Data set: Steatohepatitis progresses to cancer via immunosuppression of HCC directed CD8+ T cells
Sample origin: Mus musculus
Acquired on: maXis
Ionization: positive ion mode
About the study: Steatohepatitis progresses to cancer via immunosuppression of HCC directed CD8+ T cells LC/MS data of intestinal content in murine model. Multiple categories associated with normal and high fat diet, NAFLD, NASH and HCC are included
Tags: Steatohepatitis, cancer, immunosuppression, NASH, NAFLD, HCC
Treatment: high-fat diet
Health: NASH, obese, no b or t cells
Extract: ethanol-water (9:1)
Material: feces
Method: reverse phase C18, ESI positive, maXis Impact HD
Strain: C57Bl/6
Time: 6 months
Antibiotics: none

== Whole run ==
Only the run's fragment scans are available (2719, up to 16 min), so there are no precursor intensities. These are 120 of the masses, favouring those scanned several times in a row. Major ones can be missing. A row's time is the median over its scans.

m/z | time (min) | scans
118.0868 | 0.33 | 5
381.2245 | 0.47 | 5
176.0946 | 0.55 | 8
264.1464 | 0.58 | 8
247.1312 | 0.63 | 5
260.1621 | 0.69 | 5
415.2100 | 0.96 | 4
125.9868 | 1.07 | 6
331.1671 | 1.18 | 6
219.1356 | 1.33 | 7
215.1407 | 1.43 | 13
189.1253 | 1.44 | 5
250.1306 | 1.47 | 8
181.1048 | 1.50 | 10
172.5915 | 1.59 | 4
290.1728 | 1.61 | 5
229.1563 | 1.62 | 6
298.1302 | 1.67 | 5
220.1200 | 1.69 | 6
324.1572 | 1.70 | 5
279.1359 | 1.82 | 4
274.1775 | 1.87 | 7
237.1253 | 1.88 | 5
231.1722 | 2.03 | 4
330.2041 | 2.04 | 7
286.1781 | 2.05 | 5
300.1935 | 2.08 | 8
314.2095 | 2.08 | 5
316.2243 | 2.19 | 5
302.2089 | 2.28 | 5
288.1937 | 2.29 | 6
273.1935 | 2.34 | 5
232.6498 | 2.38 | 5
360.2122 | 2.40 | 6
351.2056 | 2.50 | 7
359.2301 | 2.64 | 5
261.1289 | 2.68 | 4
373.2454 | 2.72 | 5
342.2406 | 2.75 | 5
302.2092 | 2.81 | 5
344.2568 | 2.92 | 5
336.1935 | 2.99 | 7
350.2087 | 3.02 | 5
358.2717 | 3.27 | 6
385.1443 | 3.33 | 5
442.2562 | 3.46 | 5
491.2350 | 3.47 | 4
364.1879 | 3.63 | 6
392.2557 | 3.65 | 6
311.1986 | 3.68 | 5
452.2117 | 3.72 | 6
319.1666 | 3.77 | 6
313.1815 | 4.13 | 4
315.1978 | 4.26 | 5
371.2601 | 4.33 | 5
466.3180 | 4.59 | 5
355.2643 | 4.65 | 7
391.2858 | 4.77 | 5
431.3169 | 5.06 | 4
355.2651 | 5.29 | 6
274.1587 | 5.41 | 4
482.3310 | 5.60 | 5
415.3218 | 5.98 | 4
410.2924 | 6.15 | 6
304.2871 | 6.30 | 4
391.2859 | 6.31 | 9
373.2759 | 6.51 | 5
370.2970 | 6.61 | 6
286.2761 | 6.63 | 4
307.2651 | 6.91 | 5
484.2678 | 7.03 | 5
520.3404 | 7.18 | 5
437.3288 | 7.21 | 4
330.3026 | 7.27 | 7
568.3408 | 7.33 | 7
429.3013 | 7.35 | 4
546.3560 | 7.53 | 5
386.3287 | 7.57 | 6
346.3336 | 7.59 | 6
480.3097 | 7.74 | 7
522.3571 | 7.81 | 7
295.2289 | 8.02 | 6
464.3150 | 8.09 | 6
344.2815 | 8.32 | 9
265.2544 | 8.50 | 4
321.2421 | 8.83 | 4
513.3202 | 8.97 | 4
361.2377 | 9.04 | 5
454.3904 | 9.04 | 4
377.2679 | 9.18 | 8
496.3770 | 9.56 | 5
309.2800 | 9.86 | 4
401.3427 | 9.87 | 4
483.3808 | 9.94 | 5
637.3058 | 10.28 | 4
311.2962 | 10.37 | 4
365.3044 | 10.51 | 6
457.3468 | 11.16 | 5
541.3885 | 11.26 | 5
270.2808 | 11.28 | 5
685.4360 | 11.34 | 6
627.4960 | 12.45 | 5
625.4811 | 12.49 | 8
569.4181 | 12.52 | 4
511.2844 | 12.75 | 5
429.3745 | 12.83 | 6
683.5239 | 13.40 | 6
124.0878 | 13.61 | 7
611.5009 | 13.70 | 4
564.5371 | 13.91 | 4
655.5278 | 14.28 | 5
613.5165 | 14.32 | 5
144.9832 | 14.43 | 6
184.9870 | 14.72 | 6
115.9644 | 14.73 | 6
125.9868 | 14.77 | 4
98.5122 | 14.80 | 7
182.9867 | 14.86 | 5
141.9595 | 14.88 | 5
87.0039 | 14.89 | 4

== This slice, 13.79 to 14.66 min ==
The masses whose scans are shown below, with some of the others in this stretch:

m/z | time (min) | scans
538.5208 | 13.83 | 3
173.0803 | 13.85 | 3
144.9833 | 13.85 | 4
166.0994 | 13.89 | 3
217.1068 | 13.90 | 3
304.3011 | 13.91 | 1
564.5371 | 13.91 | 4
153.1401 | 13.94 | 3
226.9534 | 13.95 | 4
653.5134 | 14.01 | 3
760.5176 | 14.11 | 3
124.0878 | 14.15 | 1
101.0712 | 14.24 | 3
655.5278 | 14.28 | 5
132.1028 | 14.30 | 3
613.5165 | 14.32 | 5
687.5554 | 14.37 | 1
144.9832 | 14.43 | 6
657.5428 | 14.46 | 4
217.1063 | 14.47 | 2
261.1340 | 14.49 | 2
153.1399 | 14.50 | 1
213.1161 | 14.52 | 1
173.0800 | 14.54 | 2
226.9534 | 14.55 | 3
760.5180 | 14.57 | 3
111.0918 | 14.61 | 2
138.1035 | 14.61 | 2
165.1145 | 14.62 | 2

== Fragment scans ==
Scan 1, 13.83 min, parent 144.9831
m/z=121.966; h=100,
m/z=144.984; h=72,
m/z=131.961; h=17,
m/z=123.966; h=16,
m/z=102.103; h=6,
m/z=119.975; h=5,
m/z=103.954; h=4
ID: Best ion formula, uncertain: C5H2N2NaS+. This scan alone may not settle the call. Some main peaks are unassigned, so the spectrum may be mixed.

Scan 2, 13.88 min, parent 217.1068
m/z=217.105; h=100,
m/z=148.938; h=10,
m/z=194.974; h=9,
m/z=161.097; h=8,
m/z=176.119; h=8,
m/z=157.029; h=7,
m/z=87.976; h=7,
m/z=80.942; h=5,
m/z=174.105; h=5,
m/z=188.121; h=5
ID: Likely inorganic or metal-containing ion. This scan alone may not settle the call. Confidence 0.77.

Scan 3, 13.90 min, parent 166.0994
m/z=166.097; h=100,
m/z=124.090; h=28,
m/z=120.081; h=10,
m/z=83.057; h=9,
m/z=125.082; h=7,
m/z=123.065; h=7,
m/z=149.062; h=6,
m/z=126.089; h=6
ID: Composition C8H12N3O+; not identified further. This scan alone may not settle the call.

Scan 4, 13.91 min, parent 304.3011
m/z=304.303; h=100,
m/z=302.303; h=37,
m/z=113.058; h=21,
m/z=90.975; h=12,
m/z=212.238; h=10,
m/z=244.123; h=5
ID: Best ion formula, uncertain: C21H38N+.

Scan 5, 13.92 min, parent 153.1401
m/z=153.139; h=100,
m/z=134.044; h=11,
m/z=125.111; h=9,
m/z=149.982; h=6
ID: Best ion formula, uncertain: C9H17N2+.

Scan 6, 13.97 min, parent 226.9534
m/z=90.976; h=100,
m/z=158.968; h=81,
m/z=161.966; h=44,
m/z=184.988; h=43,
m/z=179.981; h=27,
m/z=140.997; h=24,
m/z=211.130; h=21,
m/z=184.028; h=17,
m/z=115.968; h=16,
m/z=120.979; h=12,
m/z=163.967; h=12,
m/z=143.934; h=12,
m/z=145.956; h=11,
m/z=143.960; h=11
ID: Likely salt cluster ion. Confidence 0.80.

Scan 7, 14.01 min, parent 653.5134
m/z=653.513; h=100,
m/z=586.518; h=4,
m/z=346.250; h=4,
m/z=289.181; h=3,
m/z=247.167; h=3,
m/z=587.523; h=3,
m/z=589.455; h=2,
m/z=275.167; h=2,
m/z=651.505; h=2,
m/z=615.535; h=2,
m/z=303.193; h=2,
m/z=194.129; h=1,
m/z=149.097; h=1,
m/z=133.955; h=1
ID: Best ion formula, uncertain: C40H70NaO5+. This ion alone may not settle the call. Confidence 0.63.
Annotated peaks:
- 149.097 C10H13O+
- 247.167 C14H24NaO2+
- 275.167 C17H23O3+
- 653.513 C40H70NaO5+ precursor

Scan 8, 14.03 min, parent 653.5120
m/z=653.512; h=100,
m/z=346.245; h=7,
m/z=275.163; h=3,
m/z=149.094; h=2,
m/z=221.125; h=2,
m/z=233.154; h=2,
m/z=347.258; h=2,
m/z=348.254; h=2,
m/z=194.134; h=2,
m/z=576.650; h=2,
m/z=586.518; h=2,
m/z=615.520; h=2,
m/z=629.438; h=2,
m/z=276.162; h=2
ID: Best ion formula, uncertain: C40H70NaO5+. This ion alone may not settle the call.

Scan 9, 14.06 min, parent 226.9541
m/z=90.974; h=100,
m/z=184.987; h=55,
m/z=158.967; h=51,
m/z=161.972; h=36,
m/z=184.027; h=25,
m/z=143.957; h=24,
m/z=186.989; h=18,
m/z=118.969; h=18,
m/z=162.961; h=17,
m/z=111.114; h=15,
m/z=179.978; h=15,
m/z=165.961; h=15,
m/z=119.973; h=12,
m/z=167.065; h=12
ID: Likely salt cluster ion. Confidence 0.80.

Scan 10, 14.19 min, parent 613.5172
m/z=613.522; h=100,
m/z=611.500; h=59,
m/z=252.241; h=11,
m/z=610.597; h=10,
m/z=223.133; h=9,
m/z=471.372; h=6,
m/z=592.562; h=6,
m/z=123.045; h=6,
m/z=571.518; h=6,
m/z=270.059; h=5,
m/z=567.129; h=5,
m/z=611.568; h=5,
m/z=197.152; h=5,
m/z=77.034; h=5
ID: Best ion formula, uncertain: C40H69O4+. This scan alone may not settle the call.

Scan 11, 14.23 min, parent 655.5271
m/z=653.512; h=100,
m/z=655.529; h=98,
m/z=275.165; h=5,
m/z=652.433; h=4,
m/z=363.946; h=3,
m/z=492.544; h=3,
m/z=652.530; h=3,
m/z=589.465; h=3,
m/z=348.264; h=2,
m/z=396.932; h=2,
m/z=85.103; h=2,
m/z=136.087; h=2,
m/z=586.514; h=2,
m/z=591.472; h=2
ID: Best ion formula, uncertain: C40H72NaO5+. This scan alone may not settle the call.

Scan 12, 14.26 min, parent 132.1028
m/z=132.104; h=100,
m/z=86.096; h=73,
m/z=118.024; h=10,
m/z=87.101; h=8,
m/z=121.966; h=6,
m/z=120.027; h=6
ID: Ion C6H14NO2+, likely [M+H]+ of C6H13NO2; structure open. Confidence 0.84. Class: Carboxylic acids and derivatives. This scan alone may not settle the call.
Candidates for C6H13NO2 [M+H]+, with the chance of each:
- Leucine, CC(C)CC(N)C(=O)O: 0.27
- none of these: 0.73
Annotated peaks:
- 86.096 C5H12N+ (CH2O2 lost)
- 132.104 C6H14NO2+ precursor

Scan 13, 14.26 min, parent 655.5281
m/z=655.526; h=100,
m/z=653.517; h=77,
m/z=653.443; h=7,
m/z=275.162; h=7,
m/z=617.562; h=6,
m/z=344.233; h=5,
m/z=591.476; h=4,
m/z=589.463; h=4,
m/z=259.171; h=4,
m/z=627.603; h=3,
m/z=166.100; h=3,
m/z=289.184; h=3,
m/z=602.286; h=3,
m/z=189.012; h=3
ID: Best ion formula, uncertain: C40H72NaO5+. This scan alone may not settle the call.

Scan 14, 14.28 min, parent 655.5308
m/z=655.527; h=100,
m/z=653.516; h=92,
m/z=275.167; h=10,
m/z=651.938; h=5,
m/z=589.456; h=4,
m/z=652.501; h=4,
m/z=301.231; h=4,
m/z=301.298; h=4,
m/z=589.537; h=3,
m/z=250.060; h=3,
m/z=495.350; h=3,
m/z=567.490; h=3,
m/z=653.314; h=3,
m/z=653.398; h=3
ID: Best ion formula, uncertain: C40H72NaO5+. This scan alone may not settle the call.

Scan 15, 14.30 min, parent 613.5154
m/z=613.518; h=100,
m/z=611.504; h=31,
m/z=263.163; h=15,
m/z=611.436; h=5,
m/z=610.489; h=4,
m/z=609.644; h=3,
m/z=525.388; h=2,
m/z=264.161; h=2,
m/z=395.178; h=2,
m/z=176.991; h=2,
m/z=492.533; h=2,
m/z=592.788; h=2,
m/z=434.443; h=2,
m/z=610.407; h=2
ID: Best ion formula, uncertain: C40H69O4+. This scan alone may not settle the call.

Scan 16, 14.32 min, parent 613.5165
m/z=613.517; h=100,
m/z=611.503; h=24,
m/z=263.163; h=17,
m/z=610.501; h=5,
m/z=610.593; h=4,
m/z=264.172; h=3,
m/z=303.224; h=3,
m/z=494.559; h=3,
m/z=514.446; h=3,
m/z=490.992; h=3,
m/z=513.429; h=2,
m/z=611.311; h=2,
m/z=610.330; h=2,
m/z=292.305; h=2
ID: Best ion formula, uncertain: C40H69O4+. This scan alone may not settle the call.

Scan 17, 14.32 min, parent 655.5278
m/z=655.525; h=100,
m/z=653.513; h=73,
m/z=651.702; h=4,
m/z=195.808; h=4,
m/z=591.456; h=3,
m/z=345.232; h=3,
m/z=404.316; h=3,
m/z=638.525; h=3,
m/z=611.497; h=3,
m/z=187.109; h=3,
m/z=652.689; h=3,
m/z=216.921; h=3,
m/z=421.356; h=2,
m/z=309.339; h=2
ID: Best ion formula, uncertain: C40H72NaO5+. This scan alone may not settle the call.

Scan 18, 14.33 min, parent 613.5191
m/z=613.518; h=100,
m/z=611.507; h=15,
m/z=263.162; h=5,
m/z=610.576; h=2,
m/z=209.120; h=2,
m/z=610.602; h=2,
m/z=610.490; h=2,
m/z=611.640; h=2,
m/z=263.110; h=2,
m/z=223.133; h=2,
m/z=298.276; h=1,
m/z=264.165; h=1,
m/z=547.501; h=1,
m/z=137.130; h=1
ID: Best ion formula, uncertain: C40H69O4+. This scan alone may not settle the call.

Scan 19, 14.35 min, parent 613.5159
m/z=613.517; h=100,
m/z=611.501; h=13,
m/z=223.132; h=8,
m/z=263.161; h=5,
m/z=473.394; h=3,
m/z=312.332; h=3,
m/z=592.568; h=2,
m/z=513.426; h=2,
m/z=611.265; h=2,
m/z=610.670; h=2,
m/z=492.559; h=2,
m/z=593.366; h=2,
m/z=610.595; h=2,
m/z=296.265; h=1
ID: Best ion formula, uncertain: C40H69O4+. This scan alone may not settle the call.

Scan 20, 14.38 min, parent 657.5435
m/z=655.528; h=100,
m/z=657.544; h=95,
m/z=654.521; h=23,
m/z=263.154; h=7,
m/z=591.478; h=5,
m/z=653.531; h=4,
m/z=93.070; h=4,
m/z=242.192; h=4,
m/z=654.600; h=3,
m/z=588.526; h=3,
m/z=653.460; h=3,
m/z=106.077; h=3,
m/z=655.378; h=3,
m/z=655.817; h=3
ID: Likely inorganic or metal-containing ion. Confidence 0.80.

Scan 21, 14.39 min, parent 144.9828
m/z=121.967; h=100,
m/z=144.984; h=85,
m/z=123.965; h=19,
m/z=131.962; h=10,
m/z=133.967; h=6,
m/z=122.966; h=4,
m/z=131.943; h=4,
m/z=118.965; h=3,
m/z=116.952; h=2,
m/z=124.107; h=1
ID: Likely inorganic or metal-containing ion. Confidence 0.80.

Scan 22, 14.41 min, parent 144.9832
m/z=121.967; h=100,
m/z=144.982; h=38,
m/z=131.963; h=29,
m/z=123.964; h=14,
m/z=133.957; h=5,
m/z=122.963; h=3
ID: Best ion formula, uncertain: C5H2N2NaS+. This scan alone may not settle the call. Some main peaks are unassigned, so the spectrum may be mixed.

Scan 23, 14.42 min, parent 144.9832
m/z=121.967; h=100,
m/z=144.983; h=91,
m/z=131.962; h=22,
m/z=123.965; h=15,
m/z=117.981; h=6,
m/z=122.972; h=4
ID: Likely inorganic or metal-containing ion. Confidence 0.80.

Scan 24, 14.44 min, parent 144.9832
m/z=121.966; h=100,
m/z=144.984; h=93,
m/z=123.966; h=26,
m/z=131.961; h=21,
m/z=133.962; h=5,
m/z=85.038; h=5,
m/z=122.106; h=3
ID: Best ion formula, uncertain: C5H2N2NaS+. This scan alone may not settle the call. Some main peaks are unassigned, so the spectrum may be mixed.

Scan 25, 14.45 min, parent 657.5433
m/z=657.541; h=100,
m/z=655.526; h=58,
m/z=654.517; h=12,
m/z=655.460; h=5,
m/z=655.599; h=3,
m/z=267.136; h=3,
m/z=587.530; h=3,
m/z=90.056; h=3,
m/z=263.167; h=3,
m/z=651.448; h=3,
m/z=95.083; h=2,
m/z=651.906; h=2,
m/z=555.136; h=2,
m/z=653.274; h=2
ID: Best ion formula, uncertain: C40H74NaO5+. This scan alone may not settle the call.

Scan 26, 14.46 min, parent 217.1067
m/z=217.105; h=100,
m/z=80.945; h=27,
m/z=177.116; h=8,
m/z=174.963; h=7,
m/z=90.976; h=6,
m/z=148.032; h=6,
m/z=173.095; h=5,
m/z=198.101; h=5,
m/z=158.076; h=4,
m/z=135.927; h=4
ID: Likely inorganic or metal-containing ion. This scan alone may not settle the call. Confidence 0.75.

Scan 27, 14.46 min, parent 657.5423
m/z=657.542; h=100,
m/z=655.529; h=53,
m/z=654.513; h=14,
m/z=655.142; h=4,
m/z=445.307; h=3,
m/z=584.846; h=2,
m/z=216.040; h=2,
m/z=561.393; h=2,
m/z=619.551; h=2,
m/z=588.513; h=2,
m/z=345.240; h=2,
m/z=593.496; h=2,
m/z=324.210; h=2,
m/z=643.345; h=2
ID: Best ion formula, uncertain: C40H74NaO5+. This scan alone may not settle the call.

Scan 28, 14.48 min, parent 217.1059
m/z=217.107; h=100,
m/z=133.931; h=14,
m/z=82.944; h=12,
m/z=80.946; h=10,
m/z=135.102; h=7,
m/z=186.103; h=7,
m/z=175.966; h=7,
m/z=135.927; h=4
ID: Likely inorganic or metal-containing ion. This scan alone may not settle the call. Confidence 0.78.

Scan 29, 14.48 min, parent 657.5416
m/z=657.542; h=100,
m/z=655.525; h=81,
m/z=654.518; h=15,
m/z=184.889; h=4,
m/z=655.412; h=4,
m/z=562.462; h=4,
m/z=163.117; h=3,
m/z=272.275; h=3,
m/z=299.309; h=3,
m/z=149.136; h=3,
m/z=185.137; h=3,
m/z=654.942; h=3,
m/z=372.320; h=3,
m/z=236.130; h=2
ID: Best ion formula, uncertain: C40H74NaO5+. This scan alone may not settle the call.

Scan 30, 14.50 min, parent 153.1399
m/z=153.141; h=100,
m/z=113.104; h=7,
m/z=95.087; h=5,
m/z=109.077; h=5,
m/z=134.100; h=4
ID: Best ion formula, uncertain: C9H17N2+.

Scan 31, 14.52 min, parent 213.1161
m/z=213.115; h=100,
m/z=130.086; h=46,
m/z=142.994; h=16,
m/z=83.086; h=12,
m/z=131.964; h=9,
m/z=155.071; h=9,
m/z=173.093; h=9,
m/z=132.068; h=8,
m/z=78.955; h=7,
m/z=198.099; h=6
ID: Best ion formula, uncertain: C12H13N4+. This scan alone may not settle the call.

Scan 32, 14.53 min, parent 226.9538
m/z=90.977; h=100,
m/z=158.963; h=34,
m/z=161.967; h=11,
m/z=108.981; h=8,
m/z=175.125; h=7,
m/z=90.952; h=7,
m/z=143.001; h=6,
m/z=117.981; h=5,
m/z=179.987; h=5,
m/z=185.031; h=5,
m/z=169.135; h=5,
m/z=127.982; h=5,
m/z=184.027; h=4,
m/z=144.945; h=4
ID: Likely salt cluster ion. Confidence 0.80.

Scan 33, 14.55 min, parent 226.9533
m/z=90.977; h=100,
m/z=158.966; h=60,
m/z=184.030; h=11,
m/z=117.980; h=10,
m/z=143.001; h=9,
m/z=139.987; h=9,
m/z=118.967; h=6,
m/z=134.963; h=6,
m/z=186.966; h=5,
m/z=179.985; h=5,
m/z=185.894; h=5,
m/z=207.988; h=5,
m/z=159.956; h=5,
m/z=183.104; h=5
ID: Likely salt cluster ion. Confidence 0.80.

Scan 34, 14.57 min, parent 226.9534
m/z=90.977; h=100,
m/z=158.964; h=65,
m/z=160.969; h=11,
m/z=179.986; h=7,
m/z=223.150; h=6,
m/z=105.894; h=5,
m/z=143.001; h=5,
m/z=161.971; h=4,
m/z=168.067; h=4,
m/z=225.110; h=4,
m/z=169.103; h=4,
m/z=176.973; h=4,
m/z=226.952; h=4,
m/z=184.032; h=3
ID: Likely salt cluster ion. Confidence 0.80.

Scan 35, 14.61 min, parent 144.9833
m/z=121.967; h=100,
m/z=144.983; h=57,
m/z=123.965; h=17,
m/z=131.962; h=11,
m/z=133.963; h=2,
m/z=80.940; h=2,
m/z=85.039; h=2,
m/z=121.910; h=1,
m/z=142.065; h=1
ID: Likely inorganic or metal-containing ion. Confidence 0.80.

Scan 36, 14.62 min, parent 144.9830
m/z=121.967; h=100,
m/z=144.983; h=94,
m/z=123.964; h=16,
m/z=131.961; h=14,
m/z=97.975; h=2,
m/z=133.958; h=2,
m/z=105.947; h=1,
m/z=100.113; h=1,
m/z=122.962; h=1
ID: Likely inorganic or metal-containing ion. Confidence 0.80.

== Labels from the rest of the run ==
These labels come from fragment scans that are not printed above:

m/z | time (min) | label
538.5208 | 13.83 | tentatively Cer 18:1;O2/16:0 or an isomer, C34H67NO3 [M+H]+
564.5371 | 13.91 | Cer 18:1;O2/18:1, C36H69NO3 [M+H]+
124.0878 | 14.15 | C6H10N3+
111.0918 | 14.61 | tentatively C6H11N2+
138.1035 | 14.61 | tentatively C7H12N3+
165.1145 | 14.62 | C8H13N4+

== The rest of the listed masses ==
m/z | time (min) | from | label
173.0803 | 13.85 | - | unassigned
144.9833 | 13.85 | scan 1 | tentatively C5H2N2NaS+ (the spectrum may be mixed)
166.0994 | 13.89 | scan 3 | probably C8H12N3O+
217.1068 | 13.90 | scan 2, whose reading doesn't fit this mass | unassigned
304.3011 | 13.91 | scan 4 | tentatively C21H38N+
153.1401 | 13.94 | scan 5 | tentatively C9H17N2+
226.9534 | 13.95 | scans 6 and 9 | probably a salt cluster ion
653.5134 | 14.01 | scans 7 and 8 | tentatively C40H70NaO5+
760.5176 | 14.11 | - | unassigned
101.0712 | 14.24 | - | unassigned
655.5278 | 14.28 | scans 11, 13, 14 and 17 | tentatively C40H72NaO5+
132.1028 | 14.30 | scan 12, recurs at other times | probably C6H13NO2 [M+H]+ (perhaps background, or a peak's tail)
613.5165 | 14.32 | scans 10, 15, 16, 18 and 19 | tentatively C40H69O4+
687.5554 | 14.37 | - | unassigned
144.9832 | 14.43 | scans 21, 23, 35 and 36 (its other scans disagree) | probably an inorganic or metal-containing ion
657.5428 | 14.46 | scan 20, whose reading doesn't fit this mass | unassigned
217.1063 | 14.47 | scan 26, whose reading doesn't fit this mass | unassigned
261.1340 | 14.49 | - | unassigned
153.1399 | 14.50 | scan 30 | tentatively C9H17N2+
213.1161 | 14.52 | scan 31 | tentatively C12H13N4+
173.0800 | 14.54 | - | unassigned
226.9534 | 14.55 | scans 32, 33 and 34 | probably a salt cluster ion
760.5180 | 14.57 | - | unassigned